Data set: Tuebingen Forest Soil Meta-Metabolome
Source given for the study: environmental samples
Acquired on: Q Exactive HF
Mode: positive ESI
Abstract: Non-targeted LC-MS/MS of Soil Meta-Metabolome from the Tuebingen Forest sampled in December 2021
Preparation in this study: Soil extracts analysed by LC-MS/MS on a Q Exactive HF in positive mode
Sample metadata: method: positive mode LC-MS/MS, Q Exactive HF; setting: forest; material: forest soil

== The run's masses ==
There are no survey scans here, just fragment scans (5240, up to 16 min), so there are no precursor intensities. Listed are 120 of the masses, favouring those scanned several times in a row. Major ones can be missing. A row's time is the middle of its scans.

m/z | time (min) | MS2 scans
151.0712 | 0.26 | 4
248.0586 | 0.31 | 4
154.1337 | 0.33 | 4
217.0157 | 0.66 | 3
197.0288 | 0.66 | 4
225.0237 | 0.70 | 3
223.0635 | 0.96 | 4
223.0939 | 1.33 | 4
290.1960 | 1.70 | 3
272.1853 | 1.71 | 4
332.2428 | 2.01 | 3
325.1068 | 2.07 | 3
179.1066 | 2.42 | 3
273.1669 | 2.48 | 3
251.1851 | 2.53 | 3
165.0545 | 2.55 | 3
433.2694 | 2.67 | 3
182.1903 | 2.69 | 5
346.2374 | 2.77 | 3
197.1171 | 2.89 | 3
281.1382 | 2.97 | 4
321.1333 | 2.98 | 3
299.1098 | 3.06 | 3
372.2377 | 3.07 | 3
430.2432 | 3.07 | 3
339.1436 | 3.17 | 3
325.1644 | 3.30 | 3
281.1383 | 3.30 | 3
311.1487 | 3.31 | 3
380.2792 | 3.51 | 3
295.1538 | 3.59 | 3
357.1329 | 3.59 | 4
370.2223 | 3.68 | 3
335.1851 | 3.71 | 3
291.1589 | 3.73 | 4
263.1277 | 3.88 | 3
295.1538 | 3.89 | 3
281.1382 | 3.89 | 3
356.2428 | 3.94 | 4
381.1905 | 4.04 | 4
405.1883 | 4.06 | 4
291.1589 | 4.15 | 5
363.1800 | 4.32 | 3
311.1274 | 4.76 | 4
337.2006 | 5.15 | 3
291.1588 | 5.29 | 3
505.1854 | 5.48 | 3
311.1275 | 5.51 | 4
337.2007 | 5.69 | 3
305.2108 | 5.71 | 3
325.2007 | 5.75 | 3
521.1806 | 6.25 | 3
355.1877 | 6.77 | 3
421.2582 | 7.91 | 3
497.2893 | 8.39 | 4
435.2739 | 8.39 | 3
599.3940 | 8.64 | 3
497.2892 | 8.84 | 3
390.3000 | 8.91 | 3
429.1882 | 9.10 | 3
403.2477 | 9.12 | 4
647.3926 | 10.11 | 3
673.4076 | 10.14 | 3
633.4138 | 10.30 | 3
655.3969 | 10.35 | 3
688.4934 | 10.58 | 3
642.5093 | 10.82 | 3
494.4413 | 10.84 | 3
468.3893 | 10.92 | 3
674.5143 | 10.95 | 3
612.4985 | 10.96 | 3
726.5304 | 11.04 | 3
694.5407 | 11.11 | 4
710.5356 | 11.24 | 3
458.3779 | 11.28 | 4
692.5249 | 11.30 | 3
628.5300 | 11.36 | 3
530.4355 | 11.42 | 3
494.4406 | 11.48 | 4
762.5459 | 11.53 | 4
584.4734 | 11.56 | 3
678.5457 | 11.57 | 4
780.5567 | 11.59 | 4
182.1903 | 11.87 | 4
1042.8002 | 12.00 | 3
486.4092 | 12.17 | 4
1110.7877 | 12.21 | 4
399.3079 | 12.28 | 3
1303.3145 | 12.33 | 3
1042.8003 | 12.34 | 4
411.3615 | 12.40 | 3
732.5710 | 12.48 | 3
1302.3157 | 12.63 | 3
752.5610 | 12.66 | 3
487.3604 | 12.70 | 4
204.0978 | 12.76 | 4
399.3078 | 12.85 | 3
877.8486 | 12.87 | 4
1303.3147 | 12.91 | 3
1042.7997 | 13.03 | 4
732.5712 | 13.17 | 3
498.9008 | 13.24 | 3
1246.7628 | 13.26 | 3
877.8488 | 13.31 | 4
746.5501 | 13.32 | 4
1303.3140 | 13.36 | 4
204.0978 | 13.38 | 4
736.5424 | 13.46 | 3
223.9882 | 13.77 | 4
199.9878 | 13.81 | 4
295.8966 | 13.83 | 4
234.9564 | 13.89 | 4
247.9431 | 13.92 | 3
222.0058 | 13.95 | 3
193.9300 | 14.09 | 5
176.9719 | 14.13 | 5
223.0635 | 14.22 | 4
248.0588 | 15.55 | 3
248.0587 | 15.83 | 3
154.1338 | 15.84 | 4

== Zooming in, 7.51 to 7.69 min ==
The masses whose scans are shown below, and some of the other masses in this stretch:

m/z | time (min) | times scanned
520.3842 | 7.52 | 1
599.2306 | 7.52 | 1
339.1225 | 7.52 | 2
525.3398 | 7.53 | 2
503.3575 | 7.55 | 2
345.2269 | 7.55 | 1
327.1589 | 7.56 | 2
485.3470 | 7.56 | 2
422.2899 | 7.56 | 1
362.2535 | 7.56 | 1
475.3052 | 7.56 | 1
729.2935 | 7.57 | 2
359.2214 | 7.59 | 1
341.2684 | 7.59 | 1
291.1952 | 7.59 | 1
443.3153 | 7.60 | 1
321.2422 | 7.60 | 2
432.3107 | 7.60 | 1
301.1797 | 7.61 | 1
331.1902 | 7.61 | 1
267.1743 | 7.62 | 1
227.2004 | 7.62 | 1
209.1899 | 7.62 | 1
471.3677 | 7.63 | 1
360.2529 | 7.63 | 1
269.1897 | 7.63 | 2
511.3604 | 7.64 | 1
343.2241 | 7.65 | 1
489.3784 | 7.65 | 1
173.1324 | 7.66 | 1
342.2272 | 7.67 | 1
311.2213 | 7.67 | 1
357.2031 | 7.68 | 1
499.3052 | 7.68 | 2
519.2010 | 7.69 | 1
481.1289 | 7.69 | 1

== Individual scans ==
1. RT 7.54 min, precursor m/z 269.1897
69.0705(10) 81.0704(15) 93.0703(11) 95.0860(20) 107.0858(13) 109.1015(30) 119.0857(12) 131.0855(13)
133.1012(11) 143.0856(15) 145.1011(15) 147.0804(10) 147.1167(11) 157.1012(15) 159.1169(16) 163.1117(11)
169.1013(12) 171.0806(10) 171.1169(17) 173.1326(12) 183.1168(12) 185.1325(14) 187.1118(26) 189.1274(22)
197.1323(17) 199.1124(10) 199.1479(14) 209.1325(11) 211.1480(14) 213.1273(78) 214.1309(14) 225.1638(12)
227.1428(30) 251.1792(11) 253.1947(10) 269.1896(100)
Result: Composition C19H25O+; not identified further.
Fragment ions: 269.1896: C19H25O+ (precursor) | 251.1792: C19H23+ (loss of H2O) | 227.1428: C16H19O+ (loss of C3H6) | 225.1638: C17H21+ (loss of C2H4O) | 213.1273: C15H17O+ (loss of C4H8) | 211.1480: C16H19+ (loss of C3H6O) | 209.1325: C16H17+ (loss of C3H8O) | 199.1479: C15H19+ (loss of C4H6O) | 199.1124: C14H15O+ (loss of C5H10) | 197.1323: C15H17+ (loss of C4H8O) | 189.1274: C13H17O+ (loss of C6H8) | 187.1118: C13H15O+ (loss of C6H10) | 185.1325: C14H17+ (loss of C5H8O) | 183.1168: C14H15+ (loss of C5H10O) | 171.0806: C12H11O+ (loss of C7H14) | 169.1013: C13H13+ | 163.1117: C11H15O+ | 143.0856: C11H11+ | 119.0857: C9H11+ | 109.1015: C8H13+ | 107.0858: C8H11+ | 95.0860: C7H11+ | 93.0703: C7H9+ | 81.0704: C6H9+ | 69.0705: C5H9+

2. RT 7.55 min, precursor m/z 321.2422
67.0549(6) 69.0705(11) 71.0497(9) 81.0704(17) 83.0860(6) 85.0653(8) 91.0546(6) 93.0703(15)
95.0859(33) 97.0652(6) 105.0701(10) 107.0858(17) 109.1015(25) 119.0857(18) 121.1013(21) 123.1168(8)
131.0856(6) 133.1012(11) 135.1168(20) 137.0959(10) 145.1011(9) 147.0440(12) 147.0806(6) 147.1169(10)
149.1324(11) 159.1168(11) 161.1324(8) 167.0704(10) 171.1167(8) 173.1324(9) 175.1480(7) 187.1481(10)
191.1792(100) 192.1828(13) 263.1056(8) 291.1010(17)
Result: C20H33O3+; most likely C20H32O3 as [M+H]+. No structure assigned.
Fragment ions: 191.1792: C14H23+ | 187.1481: C14H19+ | 175.1480: C13H19+ | 167.0704: C9H11O3+ | 161.1324: C12H17+ | 149.1324: C11H17+ | 147.0440: C9H7O2+ | 137.0959: C9H13O+ | 123.1168: C9H15+ | 119.0857: C9H11+ | 109.1015: C8H13+ | 107.0858: C8H11+ | 105.0701: C8H9+ | 97.0652: C6H9O+ | 95.0859: C7H11+ | 93.0703: C7H9+ | 91.0546: C7H7+ | 85.0653: C5H9O+ | 83.0860: C6H11+ | 81.0704: C6H9+ | 71.0497: C4H7O+ | 69.0705: C5H9+ | 67.0549: C5H7+

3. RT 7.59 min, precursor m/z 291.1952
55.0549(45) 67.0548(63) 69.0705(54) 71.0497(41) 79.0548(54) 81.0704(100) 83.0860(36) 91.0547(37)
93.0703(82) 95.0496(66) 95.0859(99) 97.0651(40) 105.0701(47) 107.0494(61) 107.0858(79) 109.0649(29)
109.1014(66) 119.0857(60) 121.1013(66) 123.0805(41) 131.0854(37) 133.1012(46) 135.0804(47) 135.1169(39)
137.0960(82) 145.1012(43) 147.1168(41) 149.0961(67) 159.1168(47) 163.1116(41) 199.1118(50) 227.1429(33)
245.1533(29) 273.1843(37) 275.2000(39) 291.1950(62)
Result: Composition C18H27O3+; not identified further.
Fragment ions: 291.1950: C18H27O3+ (precursor) | 273.1843: C18H25O2+ (loss of H2O) | 245.1533: C16H21O2+ (loss of C2H6O) | 227.1429: C16H19O+ | 163.1116: C11H15O+ | 137.0960: C9H13O+ | 135.0804: C9H11O+ | 123.0805: C8H11O+ | 119.0857: C9H11+ | 109.1014: C8H13+ | 109.0649: C7H9O+ | 107.0858: C8H11+ | 107.0494: C7H7O+ | 105.0701: C8H9+ | 97.0651: C6H9O+ | 95.0859: C7H11+ | 95.0496: C6H7O+ | 93.0703: C7H9+ | 91.0547: C7H7+ | 83.0860: C6H11+ | 81.0704: C6H9+ | 79.0548: C6H7+ | 71.0497: C4H7O+ | 69.0705: C5H9+ | 67.0548: C5H7+ | 55.0549: C4H7+

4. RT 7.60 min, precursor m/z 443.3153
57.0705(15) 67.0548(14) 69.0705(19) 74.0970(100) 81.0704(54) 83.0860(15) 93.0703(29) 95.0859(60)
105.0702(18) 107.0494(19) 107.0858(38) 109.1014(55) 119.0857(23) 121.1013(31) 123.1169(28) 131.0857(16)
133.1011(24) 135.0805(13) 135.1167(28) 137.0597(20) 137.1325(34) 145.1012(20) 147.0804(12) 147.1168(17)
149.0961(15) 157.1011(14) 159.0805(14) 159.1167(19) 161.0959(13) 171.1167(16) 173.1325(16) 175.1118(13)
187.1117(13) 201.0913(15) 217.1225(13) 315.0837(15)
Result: C28H43O4+; most likely C28H42O4 as [M+H]+. No structure assigned.
Fragment ions: 217.1225: C14H17O2+ | 201.0913: C13H13O2+ | 187.1117: C13H15O+ | 175.1118: C12H15O+ | 161.0959: C11H13O+ | 159.0805: C11H11O+ | 137.1325: C10H17+ | 137.0597: C8H9O2+ | 135.0805: C9H11O+ | 123.1169: C9H15+ | 119.0857: C9H11+ | 109.1014: C8H13+ | 107.0858: C8H11+ | 107.0494: C7H7O+ | 105.0702: C8H9+ | 95.0859: C7H11+ | 93.0703: C7H9+ | 83.0860: C6H11+ | 81.0704: C6H9+ | 69.0705: C5H9+ | 67.0548: C5H7+ | 57.0705: C4H9+

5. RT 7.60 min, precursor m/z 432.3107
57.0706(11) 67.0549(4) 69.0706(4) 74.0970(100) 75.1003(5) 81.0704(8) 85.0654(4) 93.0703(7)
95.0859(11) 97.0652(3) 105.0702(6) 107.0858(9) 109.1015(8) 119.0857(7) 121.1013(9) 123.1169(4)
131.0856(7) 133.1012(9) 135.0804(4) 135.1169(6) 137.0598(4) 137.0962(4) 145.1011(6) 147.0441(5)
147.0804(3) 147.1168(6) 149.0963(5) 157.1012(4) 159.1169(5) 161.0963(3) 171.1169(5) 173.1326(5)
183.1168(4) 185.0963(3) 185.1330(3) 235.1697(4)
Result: Composition C26H42NO4+; not identified further.
Fragment ions: 235.1697: C15H23O2+ | 147.0441: C9H7O2+ | 137.0962: C9H13O+ | 119.0857: C9H11+ | 109.1015: C8H13+ | 107.0858: C8H11+ | 105.0702: C8H9+ | 95.0859: C7H11+ | 93.0703: C7H9+ | 85.0654: C5H9O+ | 81.0704: C6H9+ | 69.0706: C5H9+ | 57.0706: C4H9+

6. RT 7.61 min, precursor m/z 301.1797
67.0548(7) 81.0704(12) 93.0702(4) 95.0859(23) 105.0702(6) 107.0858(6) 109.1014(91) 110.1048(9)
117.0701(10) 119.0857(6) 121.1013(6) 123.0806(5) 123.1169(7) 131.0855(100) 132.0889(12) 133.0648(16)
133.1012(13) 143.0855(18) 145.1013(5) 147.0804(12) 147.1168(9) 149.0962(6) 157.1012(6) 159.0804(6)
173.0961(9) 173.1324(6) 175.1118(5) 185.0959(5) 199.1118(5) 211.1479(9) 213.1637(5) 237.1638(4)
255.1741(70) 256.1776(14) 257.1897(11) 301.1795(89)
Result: Composition C19H25O3+; not identified further. Likely class: Prenol lipids.
Fragment ions: 301.1795: C19H25O3+ (precursor) | 257.1897: C18H25O+ (loss of CO2) | 255.1741: C18H23O+ (loss of CH2O2) | 237.1638: C18H21+ (loss of CH2O2 + H2O) | 213.1637: C16H21+ (loss of C3H4O3) | 211.1479: C16H19+ (loss of C3H6O3) | 199.1118: C14H15O+ | 185.0959: C13H13O+ | 175.1118: C12H15O+ | 173.0961: C12H13O+ | 159.0804: C11H11O+ | 143.0855: C11H11+ | 133.0648: C9H9O+ | 123.1169: C9H15+ | 123.0806: C8H11O+ | 119.0857: C9H11+ | 117.0701: C9H9+ | 109.1014: C8H13+ | 107.0858: C8H11+ | 105.0702: C8H9+ | 95.0859: C7H11+ | 93.0702: C7H9+ | 81.0704: C6H9+ | 67.0548: C5H7+

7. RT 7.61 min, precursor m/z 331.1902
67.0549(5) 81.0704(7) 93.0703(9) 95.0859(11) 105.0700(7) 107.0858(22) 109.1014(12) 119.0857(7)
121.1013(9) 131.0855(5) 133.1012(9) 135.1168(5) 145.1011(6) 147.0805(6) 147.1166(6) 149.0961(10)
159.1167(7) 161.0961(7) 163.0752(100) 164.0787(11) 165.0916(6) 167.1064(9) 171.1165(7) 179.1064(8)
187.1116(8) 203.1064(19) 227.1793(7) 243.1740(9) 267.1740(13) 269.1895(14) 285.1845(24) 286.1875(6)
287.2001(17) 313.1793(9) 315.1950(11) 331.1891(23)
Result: Composition C20H27O4+; not identified further.
Fragment ions: 331.1891: C20H27O4+ (precursor) | 313.1793: C20H25O3+ (loss of H2O) | 287.2001: C19H27O2+ (loss of CO2) | 285.1845: C19H25O2+ (loss of CH2O2) | 269.1895: C19H25O+ (loss of CH2O3) | 267.1740: C19H23O+ (loss of CH2O2 + H2O) | 243.1740: C17H23O+ (loss of C3H4O3) | 227.1793: C17H23+ | 203.1064: C13H15O2+ | 187.1116: C13H15O+ | 179.1064: C11H15O2+ | 167.1064: C10H15O2+ | 165.0916: C10H13O2+ | 163.0752: C10H11O2+ | 161.0961: C11H13O+ | 119.0857: C9H11+ | 109.1014: C8H13+ | 107.0858: C8H11+ | 105.0700: C8H9+ | 95.0859: C7H11+ | 93.0703: C7H9+ | 81.0704: C6H9+ | 67.0549: C5H7+

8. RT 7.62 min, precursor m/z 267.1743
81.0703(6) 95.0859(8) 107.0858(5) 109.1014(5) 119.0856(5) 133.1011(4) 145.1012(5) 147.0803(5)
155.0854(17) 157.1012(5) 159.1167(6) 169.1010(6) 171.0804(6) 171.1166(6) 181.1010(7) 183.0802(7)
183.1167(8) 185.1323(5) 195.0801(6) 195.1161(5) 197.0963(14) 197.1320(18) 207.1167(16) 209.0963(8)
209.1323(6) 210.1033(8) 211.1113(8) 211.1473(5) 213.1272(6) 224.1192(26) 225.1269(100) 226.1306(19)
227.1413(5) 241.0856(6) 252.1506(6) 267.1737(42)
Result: Composition C19H23O+; not identified further.
Fragment ions: 267.1737: C19H23O+ (precursor) | 225.1269: C16H17O+ (loss of C3H6) | 224.1192: C16H16O+• | 213.1272: C15H17O+ (loss of C4H6) | 211.1113: C15H15O+ (loss of C4H8) | 209.1323: C16H17+ (loss of C3H6O) | 209.0963: C15H13O+ (loss of C4H10) | 207.1167: C16H15+ (loss of C3H8O) | 197.1320: C15H17+ (loss of C4H6O) | 197.0963: C14H13O+ (loss of C5H10) | 195.1161: C15H15+ (loss of C4H8O) | 195.0801: C14H11O+ (loss of C5H12) | 185.1323: C14H17+ (loss of C5H6O) | 183.1167: C14H15+ (loss of C5H8O) | 183.0802: C13H11O+ (loss of C6H12) | 181.1010: C14H13+ (loss of C5H10O) | 171.0804: C12H11O+ (loss of C7H12) | 169.1010: C13H13+ (loss of C6H10O) | 155.0854: C12H11+ | 119.0856: C9H11+ | 109.1014: C8H13+ | 107.0858: C8H11+ | 95.0859: C7H11+ | 81.0703: C6H9+

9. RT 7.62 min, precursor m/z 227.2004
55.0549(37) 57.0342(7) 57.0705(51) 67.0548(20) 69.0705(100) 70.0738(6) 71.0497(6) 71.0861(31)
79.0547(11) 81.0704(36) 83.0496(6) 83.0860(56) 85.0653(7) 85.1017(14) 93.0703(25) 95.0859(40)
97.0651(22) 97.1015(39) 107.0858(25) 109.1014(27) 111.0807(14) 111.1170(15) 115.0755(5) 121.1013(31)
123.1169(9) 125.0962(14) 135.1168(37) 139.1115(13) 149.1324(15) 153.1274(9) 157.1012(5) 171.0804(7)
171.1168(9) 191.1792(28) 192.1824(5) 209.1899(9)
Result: Composition C14H27O2+; not identified further.
Fragment ions: 209.1899: C14H25O+ (loss of H2O) | 191.1792: C14H23+ (loss of 2 H2O) | 153.1274: C10H17O+ (loss of C4H10O) | 149.1324: C11H17+ | 139.1115: C9H15O+ (loss of C5H12O) | 125.0962: C8H13O+ | 123.1169: C9H15+ | 115.0755: C6H11O2+ | 111.1170: C8H15+ | 111.0807: C7H11O+ | 109.1014: C8H13+ | 107.0858: C8H11+ | 97.1015: C7H13+ | 97.0651: C6H9O+ | 95.0859: C7H11+ | 93.0703: C7H9+ | 85.1017: C6H13+ | 85.0653: C5H9O+ | 83.0860: C6H11+ | 83.0496: C5H7O+ | 81.0704: C6H9+ | 79.0547: C6H7+ | 71.0861: C5H11+ | 71.0497: C4H7O+ | 69.0705: C5H9+ | 67.0548: C5H7+ | 57.0705: C4H9+ | 57.0342: C3H5O+ | 55.0549: C4H7+

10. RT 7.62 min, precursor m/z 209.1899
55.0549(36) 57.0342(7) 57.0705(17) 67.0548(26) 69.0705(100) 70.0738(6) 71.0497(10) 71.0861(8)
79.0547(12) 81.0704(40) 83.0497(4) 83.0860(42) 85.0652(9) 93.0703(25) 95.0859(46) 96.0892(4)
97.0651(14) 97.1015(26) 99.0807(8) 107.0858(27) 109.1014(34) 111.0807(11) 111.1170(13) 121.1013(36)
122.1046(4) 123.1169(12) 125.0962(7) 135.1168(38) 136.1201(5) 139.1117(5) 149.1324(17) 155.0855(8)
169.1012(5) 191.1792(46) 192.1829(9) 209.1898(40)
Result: C14H25O+; most likely C14H26O2 as [M+H-H2O]+. No structure assigned. Likely class: Fatty Acyls.
Fragment ions: 209.1898: C14H25O+ (precursor) | 191.1792: C14H23+ (loss of H2O) | 149.1324: C11H17+ (loss of C3H8O) | 139.1117: C9H15O+ (loss of C5H10) | 125.0962: C8H13O+ (loss of C6H12) | 123.1169: C9H15+ (loss of C5H10O) | 111.1170: C8H15+ (loss of C6H10O) | 111.0807: C7H11O+ (loss of C7H14) | 109.1014: C8H13+ | 107.0858: C8H11+ | 99.0807: C6H11O+ | 97.1015: C7H13+ | 97.0651: C6H9O+ | 95.0859: C7H11+ | 93.0703: C7H9+ | 85.0652: C5H9O+ | 83.0860: C6H11+ | 83.0497: C5H7O+ | 81.0704: C6H9+ | 79.0547: C6H7+ | 71.0861: C5H11+ | 71.0497: C4H7O+ | 69.0705: C5H9+ | 67.0548: C5H7+ | 57.0705: C4H9+ | 57.0342: C3H5O+ | 55.0549: C4H7+

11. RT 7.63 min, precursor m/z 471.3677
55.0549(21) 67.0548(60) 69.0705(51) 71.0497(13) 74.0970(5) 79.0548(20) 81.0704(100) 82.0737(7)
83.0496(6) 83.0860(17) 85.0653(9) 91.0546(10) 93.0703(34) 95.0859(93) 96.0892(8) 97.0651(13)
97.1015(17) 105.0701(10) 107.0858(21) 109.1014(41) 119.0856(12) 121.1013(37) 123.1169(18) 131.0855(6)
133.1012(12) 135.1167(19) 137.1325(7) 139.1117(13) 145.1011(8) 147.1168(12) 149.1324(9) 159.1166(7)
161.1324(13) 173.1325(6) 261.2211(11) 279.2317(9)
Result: C27H51O6+; most likely C27H50O6 as [M+H]+. No structure assigned.
Fragment ions: 279.2317: C18H31O2+ | 161.1324: C12H17+ | 149.1324: C11H17+ | 139.1117: C9H15O+ | 137.1325: C10H17+ | 123.1169: C9H15+ | 119.0856: C9H11+ | 109.1014: C8H13+ | 107.0858: C8H11+ | 105.0701: C8H9+ | 97.1015: C7H13+ | 97.0651: C6H9O+ | 95.0859: C7H11+ | 93.0703: C7H9+ | 91.0546: C7H7+ | 85.0653: C5H9O+ | 83.0860: C6H11+ | 83.0496: C5H7O+ | 81.0704: C6H9+ | 79.0548: C6H7+ | 71.0497: C4H7O+ | 69.0705: C5H9+ | 67.0548: C5H7+ | 55.0549: C4H7+

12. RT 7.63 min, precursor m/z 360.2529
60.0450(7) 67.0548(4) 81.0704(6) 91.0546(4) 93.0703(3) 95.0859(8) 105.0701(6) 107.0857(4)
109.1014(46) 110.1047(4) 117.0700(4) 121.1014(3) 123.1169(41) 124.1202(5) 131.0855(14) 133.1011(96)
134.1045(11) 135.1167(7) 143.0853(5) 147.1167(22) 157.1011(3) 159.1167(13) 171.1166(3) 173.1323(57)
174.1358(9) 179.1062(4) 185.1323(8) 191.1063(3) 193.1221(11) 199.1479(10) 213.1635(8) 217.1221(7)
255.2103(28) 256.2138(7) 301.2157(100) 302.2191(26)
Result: Composition C22H34NO3+; not identified further. Likely class: Prenol lipids.
Fragment ions: 301.2157: C20H29O2+ (loss of C2H5NO) | 255.2103: C19H27+ | 217.1221: C14H17O2+ | 213.1635: C16H21+ | 199.1479: C15H19+ | 193.1221: C12H17O2+ | 185.1323: C14H17+ | 143.0853: C11H11+ | 123.1169: C9H15+ | 117.0700: C9H9+ | 109.1014: C8H13+ | 105.0701: C8H9+ | 95.0859: C7H11+ | 81.0704: C6H9+ | 60.0450: C2H6NO+

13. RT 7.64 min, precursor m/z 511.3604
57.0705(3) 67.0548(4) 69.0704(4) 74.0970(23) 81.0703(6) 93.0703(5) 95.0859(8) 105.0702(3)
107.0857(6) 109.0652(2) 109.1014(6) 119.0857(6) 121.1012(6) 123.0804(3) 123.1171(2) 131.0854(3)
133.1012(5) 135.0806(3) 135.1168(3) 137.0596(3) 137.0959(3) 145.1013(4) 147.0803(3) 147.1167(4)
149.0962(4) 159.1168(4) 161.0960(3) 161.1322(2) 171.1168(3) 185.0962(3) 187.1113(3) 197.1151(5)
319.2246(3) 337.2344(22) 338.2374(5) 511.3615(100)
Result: Small ions: 161.1322 C12H17+, 137.0959 C9H13O+, 135.0806 C9H11O+, 123.1171 C9H15+, 123.0804 C8H11O+, 119.0857 C9H11+, 109.1014 C8H13+, 109.0652 C7H9O+, 107.0857 C8H11+, 105.0702 C8H9+, 95.0859 C7H11+, 93.0703 C7H9+, 81.0703 C6H9+.

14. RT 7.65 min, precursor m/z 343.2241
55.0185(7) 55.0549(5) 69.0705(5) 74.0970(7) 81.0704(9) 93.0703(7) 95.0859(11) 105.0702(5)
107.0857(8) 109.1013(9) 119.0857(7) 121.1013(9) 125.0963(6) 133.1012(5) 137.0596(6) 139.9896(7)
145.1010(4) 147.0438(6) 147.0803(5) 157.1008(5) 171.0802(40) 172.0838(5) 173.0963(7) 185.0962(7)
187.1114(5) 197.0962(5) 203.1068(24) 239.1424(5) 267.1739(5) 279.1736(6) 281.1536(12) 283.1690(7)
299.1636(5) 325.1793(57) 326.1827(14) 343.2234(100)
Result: C20H32NaO3+; most likely C20H32O3 as [M+Na]+. No structure assigned. Another ion of the same compound would help confirm this.
Fragment ions: 343.2234: C20H32NaO3+ (precursor) | 203.1068: C13H15O2+ | 187.1114: C13H15O+ | 185.0962: C13H13O+ | 173.0963: C12H13O+ | 171.0802: C12H11O+ | 147.0438: C9H7O2+ | 137.0596: C8H9O2+ | 125.0963: C8H13O+ | 119.0857: C9H11+ | 109.1013: C8H13+ | 107.0857: C8H11+ | 105.0702: C8H9+ | 95.0859: C7H11+ | 93.0703: C7H9+ | 81.0704: C6H9+ | 69.0705: C5H9+ | 55.0549: C4H7+ | 55.0185: C3H3O+

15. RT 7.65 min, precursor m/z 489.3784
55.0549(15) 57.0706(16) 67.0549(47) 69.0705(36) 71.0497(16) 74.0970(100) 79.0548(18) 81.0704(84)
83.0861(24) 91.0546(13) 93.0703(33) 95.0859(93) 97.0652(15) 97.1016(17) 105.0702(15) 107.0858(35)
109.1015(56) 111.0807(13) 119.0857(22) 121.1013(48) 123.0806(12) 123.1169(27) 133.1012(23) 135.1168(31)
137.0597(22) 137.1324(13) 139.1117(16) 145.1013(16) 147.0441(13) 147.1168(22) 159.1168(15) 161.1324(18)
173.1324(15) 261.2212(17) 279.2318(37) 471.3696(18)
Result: Tentative composition C27H53O7+. Another ion of the same compound would help confirm this.
Fragment ions: 471.3696: C27H51O6+ (loss of H2O) | 261.2212: C18H29O+ | 161.1324: C12H17+ | 147.0441: C9H7O2+ | 139.1117: C9H15O+ | 137.1324: C10H17+ | 137.0597: C8H9O2+ | 123.1169: C9H15+ | 123.0806: C8H11O+ | 119.0857: C9H11+ | 111.0807: C7H11O+ | 109.1015: C8H13+ | 107.0858: C8H11+ | 105.0702: C8H9+ | 97.1016: C7H13+ | 97.0652: C6H9O+ | 95.0859: C7H11+ | 93.0703: C7H9+ | 91.0546: C7H7+ | 83.0861: C6H11+ | 81.0704: C6H9+ | 79.0548: C6H7+ | 71.0497: C4H7O+ | 69.0705: C5H9+ | 67.0549: C5H7+ | 57.0706: C4H9+ | 55.0549: C4H7+

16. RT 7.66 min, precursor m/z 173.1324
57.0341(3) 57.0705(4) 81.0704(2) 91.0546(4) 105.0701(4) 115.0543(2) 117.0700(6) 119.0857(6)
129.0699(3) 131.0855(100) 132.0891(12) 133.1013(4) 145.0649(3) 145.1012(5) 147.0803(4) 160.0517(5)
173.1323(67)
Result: Composition C13H17+; not identified further.
Fragment ions: 119.0857: C9H11+ (loss of C4H6) | 117.0700: C9H9+ (loss of C4H8) | 105.0701: C8H9+ (loss of C5H8) | 91.0546: C7H7+ (loss of C6H10)

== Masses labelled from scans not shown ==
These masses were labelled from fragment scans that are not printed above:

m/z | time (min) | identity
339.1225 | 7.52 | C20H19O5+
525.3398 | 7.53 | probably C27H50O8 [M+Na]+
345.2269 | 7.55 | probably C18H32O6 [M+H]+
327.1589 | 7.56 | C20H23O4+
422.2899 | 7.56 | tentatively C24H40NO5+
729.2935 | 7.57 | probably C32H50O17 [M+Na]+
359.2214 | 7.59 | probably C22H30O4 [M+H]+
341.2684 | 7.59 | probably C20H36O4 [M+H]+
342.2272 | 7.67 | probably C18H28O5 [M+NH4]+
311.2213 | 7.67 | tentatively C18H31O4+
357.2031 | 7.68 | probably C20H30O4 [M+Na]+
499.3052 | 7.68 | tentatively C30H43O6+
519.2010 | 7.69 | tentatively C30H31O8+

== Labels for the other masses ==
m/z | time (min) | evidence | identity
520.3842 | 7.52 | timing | probably [M+NH4]+ of the molecule that gives 525.3398 (C27H50O8)
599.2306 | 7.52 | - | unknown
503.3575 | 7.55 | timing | probably [M+H]+ of the molecule that gives 525.3398 (C27H50O8)
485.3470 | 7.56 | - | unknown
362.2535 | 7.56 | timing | probably [M+NH4]+ of the molecule that gives 345.2269 (C18H32O6)
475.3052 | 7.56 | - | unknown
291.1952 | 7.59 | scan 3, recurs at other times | C18H27O3+ (perhaps background, or a peak's tail)
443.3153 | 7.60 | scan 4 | probably C28H42O4 [M+H]+
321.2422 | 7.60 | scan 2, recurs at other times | probably C20H32O3 [M+H]+ (perhaps background, or a peak's tail)
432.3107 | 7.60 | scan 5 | C26H42NO4+
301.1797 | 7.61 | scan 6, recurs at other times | C19H25O3+ (perhaps background, or a peak's tail)
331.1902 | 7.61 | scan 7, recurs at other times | C20H27O4+ (perhaps background, or a peak's tail)
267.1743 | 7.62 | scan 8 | C19H23O+
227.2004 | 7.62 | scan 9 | C14H27O2+
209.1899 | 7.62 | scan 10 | probably C14H26O2 [M+H-H2O]+
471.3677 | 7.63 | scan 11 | probably C27H50O6 [M+H]+
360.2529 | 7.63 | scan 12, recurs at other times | C22H34NO3+ (perhaps background, or a peak's tail)
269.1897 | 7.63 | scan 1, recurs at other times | C19H25O+ (perhaps background, or a peak's tail)
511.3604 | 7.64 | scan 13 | unknown
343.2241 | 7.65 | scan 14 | probably C20H32O3 [M+Na]+
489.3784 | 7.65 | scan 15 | tentatively C27H53O7+
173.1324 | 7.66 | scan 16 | C13H17+
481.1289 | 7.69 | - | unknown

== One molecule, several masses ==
- At 7.53 min, 3 masses probably come from one molecule, C27H50O8: 525.3398 [M+Na]+, 503.3575 [M+H]+ and 520.3842 [M+NH4]+.
- At 7.55 min, 2 masses probably come from one molecule, C18H32O6: 345.2269 [M+H]+ and 362.2535 [M+NH4]+.